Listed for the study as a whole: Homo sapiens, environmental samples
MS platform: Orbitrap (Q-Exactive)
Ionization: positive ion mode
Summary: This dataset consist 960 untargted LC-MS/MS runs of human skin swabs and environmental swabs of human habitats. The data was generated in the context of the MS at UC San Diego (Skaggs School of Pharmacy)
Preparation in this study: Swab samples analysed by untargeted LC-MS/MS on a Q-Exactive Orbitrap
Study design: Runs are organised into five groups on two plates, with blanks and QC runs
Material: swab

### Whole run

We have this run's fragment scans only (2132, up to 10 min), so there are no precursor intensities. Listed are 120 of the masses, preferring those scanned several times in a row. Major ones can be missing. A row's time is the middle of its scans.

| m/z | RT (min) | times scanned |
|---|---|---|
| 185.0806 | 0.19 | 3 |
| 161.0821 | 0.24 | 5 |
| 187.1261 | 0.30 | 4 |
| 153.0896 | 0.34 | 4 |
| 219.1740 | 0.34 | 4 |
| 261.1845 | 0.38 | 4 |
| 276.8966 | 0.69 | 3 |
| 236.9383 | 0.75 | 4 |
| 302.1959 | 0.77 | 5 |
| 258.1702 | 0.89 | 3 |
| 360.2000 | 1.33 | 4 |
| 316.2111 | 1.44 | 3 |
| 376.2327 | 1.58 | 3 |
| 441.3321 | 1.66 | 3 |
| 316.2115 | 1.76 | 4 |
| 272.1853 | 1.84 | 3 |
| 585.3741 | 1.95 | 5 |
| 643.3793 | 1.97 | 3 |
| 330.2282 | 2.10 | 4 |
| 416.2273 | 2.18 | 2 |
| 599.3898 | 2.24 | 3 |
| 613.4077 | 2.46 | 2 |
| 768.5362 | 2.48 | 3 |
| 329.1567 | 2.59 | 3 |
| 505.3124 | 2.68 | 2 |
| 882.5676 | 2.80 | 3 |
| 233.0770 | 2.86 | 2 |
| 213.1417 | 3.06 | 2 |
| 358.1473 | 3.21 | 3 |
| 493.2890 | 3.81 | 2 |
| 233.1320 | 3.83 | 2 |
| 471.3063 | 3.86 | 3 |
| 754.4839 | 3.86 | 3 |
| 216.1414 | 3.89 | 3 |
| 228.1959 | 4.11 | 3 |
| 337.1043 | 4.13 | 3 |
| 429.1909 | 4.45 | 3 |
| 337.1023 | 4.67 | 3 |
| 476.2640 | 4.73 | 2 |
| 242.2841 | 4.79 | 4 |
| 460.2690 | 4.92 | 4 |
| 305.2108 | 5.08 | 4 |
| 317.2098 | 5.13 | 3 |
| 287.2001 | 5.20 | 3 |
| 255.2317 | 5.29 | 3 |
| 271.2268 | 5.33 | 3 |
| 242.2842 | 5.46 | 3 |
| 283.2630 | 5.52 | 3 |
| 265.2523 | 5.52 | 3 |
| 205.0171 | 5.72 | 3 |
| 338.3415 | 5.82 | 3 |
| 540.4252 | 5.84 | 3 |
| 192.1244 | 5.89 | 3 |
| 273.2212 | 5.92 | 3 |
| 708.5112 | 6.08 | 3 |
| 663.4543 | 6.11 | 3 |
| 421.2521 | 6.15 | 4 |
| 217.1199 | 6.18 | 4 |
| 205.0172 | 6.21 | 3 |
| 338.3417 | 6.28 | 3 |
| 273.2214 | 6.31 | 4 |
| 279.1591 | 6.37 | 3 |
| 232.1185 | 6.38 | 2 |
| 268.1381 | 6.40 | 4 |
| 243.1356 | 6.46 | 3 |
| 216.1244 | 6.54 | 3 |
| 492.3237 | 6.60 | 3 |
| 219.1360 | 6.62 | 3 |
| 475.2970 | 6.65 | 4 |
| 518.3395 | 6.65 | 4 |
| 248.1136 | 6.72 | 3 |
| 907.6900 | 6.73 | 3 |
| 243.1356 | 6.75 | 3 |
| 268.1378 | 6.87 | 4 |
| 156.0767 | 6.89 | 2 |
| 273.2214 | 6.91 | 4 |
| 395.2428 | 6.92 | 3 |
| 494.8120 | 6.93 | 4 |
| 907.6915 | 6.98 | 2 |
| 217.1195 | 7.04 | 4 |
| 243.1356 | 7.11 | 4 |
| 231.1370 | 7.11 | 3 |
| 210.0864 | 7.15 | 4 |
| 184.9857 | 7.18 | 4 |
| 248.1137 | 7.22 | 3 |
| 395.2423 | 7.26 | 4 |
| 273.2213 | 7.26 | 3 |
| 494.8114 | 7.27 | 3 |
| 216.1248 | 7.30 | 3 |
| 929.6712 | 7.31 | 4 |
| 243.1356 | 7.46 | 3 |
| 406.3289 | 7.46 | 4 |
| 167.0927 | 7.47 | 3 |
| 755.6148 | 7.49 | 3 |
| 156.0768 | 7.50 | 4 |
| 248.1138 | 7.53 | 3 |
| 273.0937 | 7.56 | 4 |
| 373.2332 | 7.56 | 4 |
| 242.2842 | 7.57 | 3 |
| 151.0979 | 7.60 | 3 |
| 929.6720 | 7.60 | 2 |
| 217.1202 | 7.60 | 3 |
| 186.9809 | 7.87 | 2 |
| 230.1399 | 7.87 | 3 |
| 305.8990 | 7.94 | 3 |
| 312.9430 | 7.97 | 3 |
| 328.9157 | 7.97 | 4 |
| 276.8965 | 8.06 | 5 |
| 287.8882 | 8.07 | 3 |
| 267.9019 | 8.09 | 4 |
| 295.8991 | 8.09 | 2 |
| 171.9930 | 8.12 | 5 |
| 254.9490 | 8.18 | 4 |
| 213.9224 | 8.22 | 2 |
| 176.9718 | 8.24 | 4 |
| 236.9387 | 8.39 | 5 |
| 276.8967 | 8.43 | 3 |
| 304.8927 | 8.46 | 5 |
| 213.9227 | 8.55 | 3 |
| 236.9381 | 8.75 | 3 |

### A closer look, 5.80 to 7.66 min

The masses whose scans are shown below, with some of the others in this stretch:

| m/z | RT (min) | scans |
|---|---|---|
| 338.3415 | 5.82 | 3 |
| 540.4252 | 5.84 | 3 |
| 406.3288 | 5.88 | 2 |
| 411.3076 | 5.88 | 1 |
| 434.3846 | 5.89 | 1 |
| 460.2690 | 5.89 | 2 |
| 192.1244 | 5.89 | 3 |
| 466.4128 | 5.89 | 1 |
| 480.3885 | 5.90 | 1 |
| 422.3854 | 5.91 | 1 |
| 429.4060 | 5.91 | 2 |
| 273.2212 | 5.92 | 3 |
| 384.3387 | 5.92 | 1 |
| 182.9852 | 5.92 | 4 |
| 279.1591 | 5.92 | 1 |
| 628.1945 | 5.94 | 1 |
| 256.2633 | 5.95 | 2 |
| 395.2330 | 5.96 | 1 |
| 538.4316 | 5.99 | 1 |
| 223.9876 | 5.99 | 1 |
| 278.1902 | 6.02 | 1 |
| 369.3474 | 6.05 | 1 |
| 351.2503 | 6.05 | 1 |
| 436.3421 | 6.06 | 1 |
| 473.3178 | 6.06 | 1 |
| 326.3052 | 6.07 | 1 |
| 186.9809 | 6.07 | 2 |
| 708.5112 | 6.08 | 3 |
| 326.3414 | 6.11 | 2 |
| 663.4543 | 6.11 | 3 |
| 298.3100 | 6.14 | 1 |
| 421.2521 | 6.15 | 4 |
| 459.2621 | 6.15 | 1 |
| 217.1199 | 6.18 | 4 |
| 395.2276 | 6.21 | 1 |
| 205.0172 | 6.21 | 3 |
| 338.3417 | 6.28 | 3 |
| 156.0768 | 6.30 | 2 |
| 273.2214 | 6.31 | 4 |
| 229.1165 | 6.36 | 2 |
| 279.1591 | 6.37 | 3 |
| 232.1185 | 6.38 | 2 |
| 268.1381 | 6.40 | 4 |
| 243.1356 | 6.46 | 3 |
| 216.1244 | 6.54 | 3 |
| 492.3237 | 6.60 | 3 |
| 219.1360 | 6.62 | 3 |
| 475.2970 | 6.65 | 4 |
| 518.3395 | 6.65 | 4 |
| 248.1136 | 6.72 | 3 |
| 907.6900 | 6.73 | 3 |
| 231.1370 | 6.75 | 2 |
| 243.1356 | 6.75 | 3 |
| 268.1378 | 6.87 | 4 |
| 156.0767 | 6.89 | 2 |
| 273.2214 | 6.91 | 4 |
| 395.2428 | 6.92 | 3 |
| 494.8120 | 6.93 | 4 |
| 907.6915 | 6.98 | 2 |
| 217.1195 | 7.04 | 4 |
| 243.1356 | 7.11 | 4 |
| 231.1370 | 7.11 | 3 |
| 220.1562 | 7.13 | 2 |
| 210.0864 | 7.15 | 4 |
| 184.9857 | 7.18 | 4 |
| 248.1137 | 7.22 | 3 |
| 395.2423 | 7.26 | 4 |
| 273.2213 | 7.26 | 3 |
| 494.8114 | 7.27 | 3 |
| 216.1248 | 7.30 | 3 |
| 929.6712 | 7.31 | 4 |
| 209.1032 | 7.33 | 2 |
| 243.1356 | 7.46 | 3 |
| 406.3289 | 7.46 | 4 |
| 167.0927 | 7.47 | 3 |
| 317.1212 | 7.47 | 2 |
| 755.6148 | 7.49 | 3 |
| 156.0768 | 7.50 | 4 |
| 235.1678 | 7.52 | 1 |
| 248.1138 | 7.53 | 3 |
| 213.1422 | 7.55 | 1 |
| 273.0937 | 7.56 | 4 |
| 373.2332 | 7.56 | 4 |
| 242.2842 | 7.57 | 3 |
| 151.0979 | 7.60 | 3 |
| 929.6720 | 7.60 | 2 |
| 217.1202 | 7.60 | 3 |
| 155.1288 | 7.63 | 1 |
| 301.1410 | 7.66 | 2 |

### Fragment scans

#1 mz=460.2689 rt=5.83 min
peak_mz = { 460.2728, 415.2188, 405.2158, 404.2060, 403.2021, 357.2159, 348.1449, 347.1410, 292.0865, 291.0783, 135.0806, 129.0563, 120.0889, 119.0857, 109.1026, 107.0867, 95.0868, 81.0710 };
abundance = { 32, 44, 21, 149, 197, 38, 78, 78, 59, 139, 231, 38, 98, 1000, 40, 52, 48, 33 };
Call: Ion formula probably C26H38NO6+. Confidence 0.87.
Assigned peaks:
  95.0868 = C7H11+
  107.0867 = C8H11+
  119.0857 = C9H11+
  135.0806 = C9H11O+
  348.1449 = C18H22NO6+
  460.2728 = C26H38NO6+ (precursor)

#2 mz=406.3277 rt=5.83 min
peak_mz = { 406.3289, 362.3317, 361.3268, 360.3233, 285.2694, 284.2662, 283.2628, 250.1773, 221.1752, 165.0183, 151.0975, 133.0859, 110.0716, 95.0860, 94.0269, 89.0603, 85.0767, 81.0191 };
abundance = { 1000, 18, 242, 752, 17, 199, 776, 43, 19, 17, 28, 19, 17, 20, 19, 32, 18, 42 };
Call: Ion formula probably C23H45NNaO3+. This ion alone may not settle the call.

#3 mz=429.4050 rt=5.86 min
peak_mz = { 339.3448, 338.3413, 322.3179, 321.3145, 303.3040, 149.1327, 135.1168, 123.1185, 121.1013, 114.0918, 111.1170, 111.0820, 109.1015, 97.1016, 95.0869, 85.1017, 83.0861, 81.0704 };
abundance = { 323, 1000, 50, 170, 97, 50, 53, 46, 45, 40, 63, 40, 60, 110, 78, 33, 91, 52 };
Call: Low-mass fragments fit 149.1327 C11H17+, 135.1168 C10H15+, 111.1170 C8H15+, 109.1015 C8H13+, 97.1016 C7H13+, 83.0861 C6H11+, 81.0704 C6H9+.

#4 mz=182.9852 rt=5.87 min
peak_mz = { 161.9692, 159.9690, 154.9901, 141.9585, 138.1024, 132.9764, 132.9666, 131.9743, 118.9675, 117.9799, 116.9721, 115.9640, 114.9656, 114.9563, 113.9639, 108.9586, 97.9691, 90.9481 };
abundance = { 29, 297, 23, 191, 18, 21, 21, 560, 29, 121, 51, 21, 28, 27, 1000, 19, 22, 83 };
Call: Reads as inorganic or metal-containing ion. Confidence 0.80.

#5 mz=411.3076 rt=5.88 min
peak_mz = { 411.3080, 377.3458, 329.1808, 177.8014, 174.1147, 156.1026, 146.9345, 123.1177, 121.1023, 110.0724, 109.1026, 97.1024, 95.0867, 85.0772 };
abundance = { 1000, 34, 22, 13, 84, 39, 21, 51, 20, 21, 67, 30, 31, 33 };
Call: Low-mass fragments fit 156.1026 C8H14NO2+, 123.1177 C9H15+.

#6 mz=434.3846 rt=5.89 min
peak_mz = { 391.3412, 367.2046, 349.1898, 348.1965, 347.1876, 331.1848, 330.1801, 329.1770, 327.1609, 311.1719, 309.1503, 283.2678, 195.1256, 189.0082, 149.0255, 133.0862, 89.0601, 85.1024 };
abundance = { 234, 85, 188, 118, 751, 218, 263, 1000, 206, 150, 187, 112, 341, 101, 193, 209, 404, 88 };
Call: Ion formula probably C24H52NO5+. A better scan would help confirm this. Much of the strong signal is not assigned to this ion.

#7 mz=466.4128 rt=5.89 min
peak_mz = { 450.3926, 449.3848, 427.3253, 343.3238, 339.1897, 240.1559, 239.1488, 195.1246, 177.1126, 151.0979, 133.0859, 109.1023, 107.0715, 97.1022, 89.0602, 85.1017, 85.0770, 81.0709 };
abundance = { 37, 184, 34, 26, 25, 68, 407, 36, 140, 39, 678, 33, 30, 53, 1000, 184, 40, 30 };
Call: Tentatively CCCCCCCCCCCCCCCOCCOCCOCCOCCOCCO or a related isomer (C25H52O6, [M+NH4]+). Confidence 0.53. Likely class: Organooxygen compounds.
Assigned peaks:
  85.1017 = C6H13+
  97.1022 = C7H13+
  239.1488 = C10H23O6+
  449.3848 = C25H53O6+

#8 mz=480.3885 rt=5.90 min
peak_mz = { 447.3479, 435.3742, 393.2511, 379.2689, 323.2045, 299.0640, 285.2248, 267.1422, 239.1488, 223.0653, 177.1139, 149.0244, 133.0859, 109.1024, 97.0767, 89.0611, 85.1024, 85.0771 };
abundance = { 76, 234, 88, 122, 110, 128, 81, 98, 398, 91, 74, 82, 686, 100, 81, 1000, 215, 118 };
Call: Low-mass fragments fit 97.0767 C5H9N2+.

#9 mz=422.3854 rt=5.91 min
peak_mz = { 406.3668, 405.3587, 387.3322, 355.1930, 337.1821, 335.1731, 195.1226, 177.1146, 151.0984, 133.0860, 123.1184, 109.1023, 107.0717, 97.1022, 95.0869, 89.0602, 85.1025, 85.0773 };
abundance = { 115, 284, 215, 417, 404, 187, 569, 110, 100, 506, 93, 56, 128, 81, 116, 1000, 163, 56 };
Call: Tentatively 2-[2-[2-(2-pentadecoxyethoxy)ethoxy]ethoxy]ethanol, CCCCCCCCCCCCCCCOCCOCCOCCOCCO or a related isomer (C23H48O5, [M+NH4]+). A better scan would help confirm this. Confidence 0.50.
Assigned peaks:
  97.1022 = C7H13+
  109.1023 = C8H13+
  195.1226 = C8H19O5+
  405.3587 = C23H49O5+
Structure candidates for C23H48O5 [M+NH4]+, most likely first:
  2-[2-[2-(2-pentadecoxyethoxy)ethoxy]ethoxy]ethanol, CCCCCCCCCCCCCCCOCCOCCOCCOCCO 0.31
  1-[2-[2-[2-(2-ethoxyethoxy)ethoxy]ethoxy]ethoxy]tridecane, CCCCCCCCCCCCCOCCOCCOCCOCCOCC 0.03
  CC(C)CCCC(C)CCCC(C)CCOCCOCCOCCOCCO 0.03
  something else 0.63

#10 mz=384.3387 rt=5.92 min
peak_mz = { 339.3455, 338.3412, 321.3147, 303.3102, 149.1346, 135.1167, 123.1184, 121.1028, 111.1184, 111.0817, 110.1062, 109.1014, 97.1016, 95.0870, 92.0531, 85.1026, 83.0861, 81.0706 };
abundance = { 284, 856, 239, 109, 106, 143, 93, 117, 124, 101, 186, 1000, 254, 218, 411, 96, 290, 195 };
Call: Low-mass fragments fit 135.1167 C10H15+, 109.1014 C8H13+, 97.1016 C7H13+, 83.0861 C6H11+, 81.0706 C6H9+.

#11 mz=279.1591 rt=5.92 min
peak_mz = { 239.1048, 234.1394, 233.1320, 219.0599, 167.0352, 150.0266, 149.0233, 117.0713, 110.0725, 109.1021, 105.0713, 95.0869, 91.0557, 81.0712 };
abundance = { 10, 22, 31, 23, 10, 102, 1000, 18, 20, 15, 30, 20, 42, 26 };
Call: Tentatively Dibutyl phthalate, CCCCOC(=O)c1ccccc1C(=O)OCCCC or a related isomer (C16H22O4, [M+H]+). Confidence 0.62.
Assigned peaks:
  149.0233 = C8H5O3+

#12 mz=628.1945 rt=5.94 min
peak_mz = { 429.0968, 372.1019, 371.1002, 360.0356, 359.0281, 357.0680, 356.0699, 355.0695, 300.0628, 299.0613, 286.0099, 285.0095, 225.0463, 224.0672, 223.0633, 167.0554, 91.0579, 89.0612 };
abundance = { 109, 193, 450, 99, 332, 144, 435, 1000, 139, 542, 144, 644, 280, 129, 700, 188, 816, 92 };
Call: Reads as siloxane background ion. Confidence 0.95.

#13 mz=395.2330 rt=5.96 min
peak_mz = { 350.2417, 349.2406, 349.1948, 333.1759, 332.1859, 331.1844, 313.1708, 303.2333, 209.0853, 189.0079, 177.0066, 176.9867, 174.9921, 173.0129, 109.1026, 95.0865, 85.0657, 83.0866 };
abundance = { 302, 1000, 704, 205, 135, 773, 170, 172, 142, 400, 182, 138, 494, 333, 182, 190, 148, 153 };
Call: Low-mass fragments fit 95.0865 C7H11+, 85.0657 C5H9O+.

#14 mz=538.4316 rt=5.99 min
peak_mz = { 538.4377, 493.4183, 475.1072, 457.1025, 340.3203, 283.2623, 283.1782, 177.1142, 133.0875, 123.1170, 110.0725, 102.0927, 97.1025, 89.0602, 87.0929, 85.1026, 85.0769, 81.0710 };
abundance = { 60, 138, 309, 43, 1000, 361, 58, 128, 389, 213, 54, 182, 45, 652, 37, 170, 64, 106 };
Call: Ion formula probably C28H60NO8+. A better scan would help confirm this.

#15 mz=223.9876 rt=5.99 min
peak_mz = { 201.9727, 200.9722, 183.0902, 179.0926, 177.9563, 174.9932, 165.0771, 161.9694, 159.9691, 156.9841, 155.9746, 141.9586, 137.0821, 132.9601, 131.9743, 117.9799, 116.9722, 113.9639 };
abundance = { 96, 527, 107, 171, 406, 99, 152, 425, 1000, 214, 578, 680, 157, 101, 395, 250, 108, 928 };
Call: Reads as inorganic or metal-containing ion. Confidence 0.80.

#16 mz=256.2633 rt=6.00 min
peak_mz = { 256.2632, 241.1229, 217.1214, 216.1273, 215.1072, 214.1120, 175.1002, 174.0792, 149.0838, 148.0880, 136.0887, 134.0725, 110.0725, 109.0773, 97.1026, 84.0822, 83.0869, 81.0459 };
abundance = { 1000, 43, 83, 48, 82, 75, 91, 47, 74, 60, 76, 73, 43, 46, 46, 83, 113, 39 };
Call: The ion is C16H34NO+. A better scan would help confirm this.

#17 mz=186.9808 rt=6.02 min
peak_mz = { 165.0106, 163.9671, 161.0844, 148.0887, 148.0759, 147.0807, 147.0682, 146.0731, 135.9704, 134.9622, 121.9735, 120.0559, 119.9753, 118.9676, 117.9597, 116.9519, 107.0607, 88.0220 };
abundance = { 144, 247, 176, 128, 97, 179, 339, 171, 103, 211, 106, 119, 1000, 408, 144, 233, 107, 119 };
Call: Reads as inorganic or metal-containing ion. A better scan would help confirm this. Confidence 0.78.

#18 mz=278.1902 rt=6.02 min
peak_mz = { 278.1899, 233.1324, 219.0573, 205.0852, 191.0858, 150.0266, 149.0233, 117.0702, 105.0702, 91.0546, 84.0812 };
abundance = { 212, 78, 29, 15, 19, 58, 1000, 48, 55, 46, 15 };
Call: The ion is C20H24N+. Much of the strong signal is not assigned to this ion.

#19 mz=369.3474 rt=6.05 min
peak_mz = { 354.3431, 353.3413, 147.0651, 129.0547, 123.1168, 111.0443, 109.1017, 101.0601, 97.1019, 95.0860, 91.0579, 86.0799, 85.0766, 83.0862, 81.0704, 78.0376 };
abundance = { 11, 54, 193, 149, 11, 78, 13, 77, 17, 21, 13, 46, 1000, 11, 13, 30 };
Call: Ion formula probably C22H45N2O2+. Confidence 0.62.
Assigned peaks:
  85.0766 = C4H9N2+
  101.0601 = C5H9O2+
  111.0443 = C6H7O2+
Structure candidates for C22H44N2O2 [M+H]+, most likely first:
  CCCCCCCCCCCCCCCCCC(=O)NCCCC(N)=O (in silico) 0.17
  something else 0.83

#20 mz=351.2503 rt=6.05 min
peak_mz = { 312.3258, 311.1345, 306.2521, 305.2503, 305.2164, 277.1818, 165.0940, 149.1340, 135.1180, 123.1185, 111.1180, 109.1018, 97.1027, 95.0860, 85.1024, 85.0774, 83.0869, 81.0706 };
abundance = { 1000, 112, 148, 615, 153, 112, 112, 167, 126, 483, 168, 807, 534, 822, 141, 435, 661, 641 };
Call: Low-mass fragments fit 109.1018 C8H13+, 95.0860 C7H11+, 81.0706 C6H9+.

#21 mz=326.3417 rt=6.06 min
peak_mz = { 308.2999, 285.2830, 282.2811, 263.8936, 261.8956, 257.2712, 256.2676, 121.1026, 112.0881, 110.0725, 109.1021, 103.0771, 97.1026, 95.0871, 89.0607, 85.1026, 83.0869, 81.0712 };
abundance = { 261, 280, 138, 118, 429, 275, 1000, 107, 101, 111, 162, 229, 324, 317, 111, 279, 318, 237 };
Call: Low-mass fragments fit 109.1021 C8H13+.

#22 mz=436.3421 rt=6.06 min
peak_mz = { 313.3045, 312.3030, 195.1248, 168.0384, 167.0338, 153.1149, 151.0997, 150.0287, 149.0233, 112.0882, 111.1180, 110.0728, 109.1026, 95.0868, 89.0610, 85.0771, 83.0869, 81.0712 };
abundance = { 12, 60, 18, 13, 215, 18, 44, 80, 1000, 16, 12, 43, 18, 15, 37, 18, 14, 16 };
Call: Ion C26H46NO4+, likely [M+NH4]+ of C26H42O4; structure open. Confidence 0.82. Likely class: Benzene and substituted derivatives.
Assigned peaks:
  149.0233 = C8H5O3+
  167.0338 = C8H7O4+
Structure candidates for C26H42O4 [M+NH4]+, most likely first:
  Dinonyl phthalate, CCCCCCCCCOC(=O)c1ccccc1C(=O)OCCCCCCCCC 0.10
  dinonan-2-yl benzene-1,3-dicarboxylate, CCCCCCCC(C)OC(=O)c1cccc(C(=O)OC(C)CCCCCCC)c1 0.03
  Di(2,6-dimethyl-4-heptyl) phthalate, CC(C)CC(CC(C)C)OC(=O)c1ccccc1C(=O)OC(CC(C)C)CC(C)C 0.03
  something else 0.84

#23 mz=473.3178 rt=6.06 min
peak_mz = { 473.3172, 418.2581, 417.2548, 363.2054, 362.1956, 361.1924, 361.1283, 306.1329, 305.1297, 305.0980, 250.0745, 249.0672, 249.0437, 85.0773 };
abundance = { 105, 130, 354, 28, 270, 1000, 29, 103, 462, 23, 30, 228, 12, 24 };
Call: Ion C29H46O3P+, likely [M+H]+ of C29H45O3P; structure open.

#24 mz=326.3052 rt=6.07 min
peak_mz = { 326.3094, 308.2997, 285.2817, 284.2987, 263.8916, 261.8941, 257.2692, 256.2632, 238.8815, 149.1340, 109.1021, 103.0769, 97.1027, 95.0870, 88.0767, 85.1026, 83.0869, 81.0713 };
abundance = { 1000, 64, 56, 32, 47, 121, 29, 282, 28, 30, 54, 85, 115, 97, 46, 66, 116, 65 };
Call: Low-mass fragments fit 109.1021 C8H13+, 88.0767 C4H10NO+.

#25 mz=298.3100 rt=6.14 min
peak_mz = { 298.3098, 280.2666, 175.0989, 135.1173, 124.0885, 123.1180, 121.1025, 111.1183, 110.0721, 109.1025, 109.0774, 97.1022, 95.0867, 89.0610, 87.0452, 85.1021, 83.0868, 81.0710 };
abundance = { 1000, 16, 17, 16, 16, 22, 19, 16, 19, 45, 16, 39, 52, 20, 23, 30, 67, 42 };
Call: The ion is C19H40NO+. Confidence 0.99.
Assigned peaks:
  81.0710 = C6H9+
  83.0868 = C6H11+
  85.1021 = C6H13+
  95.0867 = C7H11+
  97.1022 = C7H13+
  109.1025 = C8H13+
  121.1025 = C9H13+
  123.1180 = C9H15+
  135.1173 = C10H15+
  298.3098 = C19H40NO+ (precursor)
Structure candidates for C19H36O [M+NH4]+, most likely first:
  nonadec-8-en-2-one, CCCCCCCCCCC=CCCCCCC(C)=O 0.21
  something else 0.79

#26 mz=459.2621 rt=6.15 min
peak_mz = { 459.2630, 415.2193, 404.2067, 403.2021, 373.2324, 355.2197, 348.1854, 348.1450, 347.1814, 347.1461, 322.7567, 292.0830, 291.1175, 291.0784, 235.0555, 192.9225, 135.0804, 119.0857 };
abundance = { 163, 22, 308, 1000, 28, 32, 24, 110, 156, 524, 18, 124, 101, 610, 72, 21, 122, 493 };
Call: Losses from the precursor: C4H8 to 403.2021. Low-mass fragments fit 119.0857 C9H11+.

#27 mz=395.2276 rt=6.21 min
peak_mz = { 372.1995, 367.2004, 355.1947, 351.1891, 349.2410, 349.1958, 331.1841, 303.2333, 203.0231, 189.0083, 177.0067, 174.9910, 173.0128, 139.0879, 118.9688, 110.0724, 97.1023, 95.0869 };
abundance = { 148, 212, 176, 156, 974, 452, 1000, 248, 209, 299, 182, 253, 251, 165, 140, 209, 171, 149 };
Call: Likely calcium adduct ion: CaC16H39N2O4S+. Confidence 0.64.

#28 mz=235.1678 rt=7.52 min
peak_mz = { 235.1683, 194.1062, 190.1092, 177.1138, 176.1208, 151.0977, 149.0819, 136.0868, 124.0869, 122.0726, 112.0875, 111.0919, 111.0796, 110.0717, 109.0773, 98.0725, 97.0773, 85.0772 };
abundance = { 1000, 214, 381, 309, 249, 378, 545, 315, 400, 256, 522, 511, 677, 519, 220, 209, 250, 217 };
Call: Low-mass fragments fit 136.0868 C7H10N3+, 124.0869 C6H10N3+, 112.0875 C5H10N3+, 110.0717 C5H8N3+.

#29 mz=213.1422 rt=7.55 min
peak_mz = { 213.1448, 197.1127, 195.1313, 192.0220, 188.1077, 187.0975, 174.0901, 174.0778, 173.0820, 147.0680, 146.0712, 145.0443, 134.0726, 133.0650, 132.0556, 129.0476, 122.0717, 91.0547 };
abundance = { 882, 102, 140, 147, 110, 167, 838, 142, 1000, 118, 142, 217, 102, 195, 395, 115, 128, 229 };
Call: Losses from the precursor: H2O to 195.1313.

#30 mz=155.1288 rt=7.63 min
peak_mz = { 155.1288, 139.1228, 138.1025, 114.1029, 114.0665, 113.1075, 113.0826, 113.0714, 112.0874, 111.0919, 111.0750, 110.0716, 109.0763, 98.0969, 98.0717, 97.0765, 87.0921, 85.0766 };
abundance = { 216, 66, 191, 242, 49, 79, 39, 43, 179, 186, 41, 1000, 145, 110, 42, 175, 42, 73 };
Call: Ion C7H15N4+, likely [M+H]+ of C7H14N4; structure open. Confidence 0.71.
Assigned peaks:
  85.0766 = C4H9N2+
  87.0921 = C4H11N2+
  97.0765 = C5H9N2+
  98.0717 = C4H8N3+
  98.0969 = C6H12N+
  109.0763 = C6H9N2+
  110.0716 = C5H8N3+
  111.0919 = C6H11N2+
  112.0874 = C5H10N3+
  113.1075 = C6H13N2+
  114.1029 = C5H12N3+
  138.1025 = C7H12N3+
  155.1288 = C7H15N4+ (precursor)

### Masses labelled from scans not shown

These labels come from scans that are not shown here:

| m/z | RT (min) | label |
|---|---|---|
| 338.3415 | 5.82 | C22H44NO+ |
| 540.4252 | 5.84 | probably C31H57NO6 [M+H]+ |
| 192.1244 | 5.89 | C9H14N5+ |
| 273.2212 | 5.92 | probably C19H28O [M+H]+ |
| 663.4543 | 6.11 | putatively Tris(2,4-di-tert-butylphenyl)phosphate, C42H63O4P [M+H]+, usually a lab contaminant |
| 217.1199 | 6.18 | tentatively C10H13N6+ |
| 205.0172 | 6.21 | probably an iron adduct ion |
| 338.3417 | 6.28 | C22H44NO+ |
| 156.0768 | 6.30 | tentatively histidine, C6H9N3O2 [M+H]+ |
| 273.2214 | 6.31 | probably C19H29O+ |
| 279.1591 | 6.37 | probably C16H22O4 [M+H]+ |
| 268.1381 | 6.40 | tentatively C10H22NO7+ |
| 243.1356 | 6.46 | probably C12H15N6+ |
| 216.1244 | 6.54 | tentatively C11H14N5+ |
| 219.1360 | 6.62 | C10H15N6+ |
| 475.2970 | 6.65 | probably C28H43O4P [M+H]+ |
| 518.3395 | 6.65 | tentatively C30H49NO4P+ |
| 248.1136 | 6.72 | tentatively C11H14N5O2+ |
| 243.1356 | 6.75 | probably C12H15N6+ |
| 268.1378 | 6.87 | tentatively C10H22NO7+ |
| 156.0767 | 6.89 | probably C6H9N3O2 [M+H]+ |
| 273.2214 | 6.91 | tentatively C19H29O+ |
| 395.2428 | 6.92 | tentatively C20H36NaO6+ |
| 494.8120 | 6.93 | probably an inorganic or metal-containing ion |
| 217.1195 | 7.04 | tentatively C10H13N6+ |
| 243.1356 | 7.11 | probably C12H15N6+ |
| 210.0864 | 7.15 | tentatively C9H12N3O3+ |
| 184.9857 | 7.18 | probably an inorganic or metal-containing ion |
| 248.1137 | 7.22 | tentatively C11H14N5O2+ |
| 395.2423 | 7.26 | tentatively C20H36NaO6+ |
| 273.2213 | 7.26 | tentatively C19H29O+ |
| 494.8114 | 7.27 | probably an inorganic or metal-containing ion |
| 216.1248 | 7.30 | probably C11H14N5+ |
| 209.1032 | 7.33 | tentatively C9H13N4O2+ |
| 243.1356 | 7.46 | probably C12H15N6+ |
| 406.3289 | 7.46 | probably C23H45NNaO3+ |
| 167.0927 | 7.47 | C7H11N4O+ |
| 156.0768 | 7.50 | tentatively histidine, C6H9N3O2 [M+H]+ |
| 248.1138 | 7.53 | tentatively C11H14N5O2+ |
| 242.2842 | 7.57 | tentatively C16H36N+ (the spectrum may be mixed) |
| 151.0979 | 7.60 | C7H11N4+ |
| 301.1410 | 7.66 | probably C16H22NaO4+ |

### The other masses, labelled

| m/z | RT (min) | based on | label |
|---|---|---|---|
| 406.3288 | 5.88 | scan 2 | tentatively C23H45NNaO3+ |
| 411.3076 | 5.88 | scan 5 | unknown |
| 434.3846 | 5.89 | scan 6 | tentatively C24H52NO5+ (the spectrum may be mixed) |
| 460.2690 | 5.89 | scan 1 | tentatively C26H38NO6+ |
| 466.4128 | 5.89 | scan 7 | tentatively CCCCCCCCCCCCCCCOCCOCCOCCOCCOCCO or an isomer, C25H52O6 [M+NH4]+, usually a lab contaminant |
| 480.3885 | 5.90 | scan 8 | unknown |
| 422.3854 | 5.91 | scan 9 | tentatively 2-[2-[2-(2-pentadecoxyethoxy)ethoxy]ethoxy]ethanol or an isomer, C23H48O5 [M+NH4]+, usually a lab contaminant |
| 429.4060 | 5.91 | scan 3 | unknown |
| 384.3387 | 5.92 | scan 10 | unknown |
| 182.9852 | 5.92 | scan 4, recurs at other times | probably an inorganic or metal-containing ion (perhaps background, or a peak's tail) |
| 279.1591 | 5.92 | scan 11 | tentatively Dibutyl phthalate or an isomer, C16H22O4 [M+H]+, usually a lab contaminant |
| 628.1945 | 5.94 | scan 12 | probably a siloxane background ion |
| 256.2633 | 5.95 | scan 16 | probably C16H34NO+ |
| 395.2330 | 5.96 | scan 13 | unknown |
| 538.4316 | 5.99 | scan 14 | tentatively C28H60NO8+ |
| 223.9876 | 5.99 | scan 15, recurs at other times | probably an inorganic or metal-containing ion (perhaps background, or a peak's tail) |
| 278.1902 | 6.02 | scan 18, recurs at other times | probably C20H24N+ (the spectrum may be mixed) (perhaps background, or a peak's tail) |
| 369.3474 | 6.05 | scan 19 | tentatively C22H45N2O2+ |
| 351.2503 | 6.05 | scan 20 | unknown |
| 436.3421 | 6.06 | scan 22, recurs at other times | probably C26H42O4 [M+NH4]+ (perhaps background, or a peak's tail) |
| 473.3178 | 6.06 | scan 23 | probably C29H45O3P [M+H]+ |
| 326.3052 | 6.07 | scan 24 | unknown |
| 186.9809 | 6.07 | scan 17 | probably an inorganic or metal-containing ion |
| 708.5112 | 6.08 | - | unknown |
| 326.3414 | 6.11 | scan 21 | unknown |
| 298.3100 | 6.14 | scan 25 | C19H40NO+ |
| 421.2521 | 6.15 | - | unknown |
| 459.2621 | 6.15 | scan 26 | unknown |
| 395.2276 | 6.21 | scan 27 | probably a calcium adduct ion |
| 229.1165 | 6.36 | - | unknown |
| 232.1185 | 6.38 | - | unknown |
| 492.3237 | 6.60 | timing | probably [M+NH4]+ of the molecule that gives 475.2970 (C28H43O4P) |
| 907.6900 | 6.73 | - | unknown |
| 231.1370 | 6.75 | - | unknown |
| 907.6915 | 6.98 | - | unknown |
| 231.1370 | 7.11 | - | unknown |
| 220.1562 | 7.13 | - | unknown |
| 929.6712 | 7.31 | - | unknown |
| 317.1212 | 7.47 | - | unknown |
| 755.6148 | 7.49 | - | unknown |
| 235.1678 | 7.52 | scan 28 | unknown |
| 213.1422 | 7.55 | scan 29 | unknown |
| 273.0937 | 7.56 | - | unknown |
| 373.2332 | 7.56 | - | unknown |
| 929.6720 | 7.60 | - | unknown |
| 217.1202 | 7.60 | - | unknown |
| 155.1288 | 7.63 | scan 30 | probably C7H14N4 [M+H]+ |

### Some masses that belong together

- At 6.65 min, 2 masses probably come from one molecule, C28H43O4P: 475.2970 [M+H]+ and 492.3237 [M+NH4]+.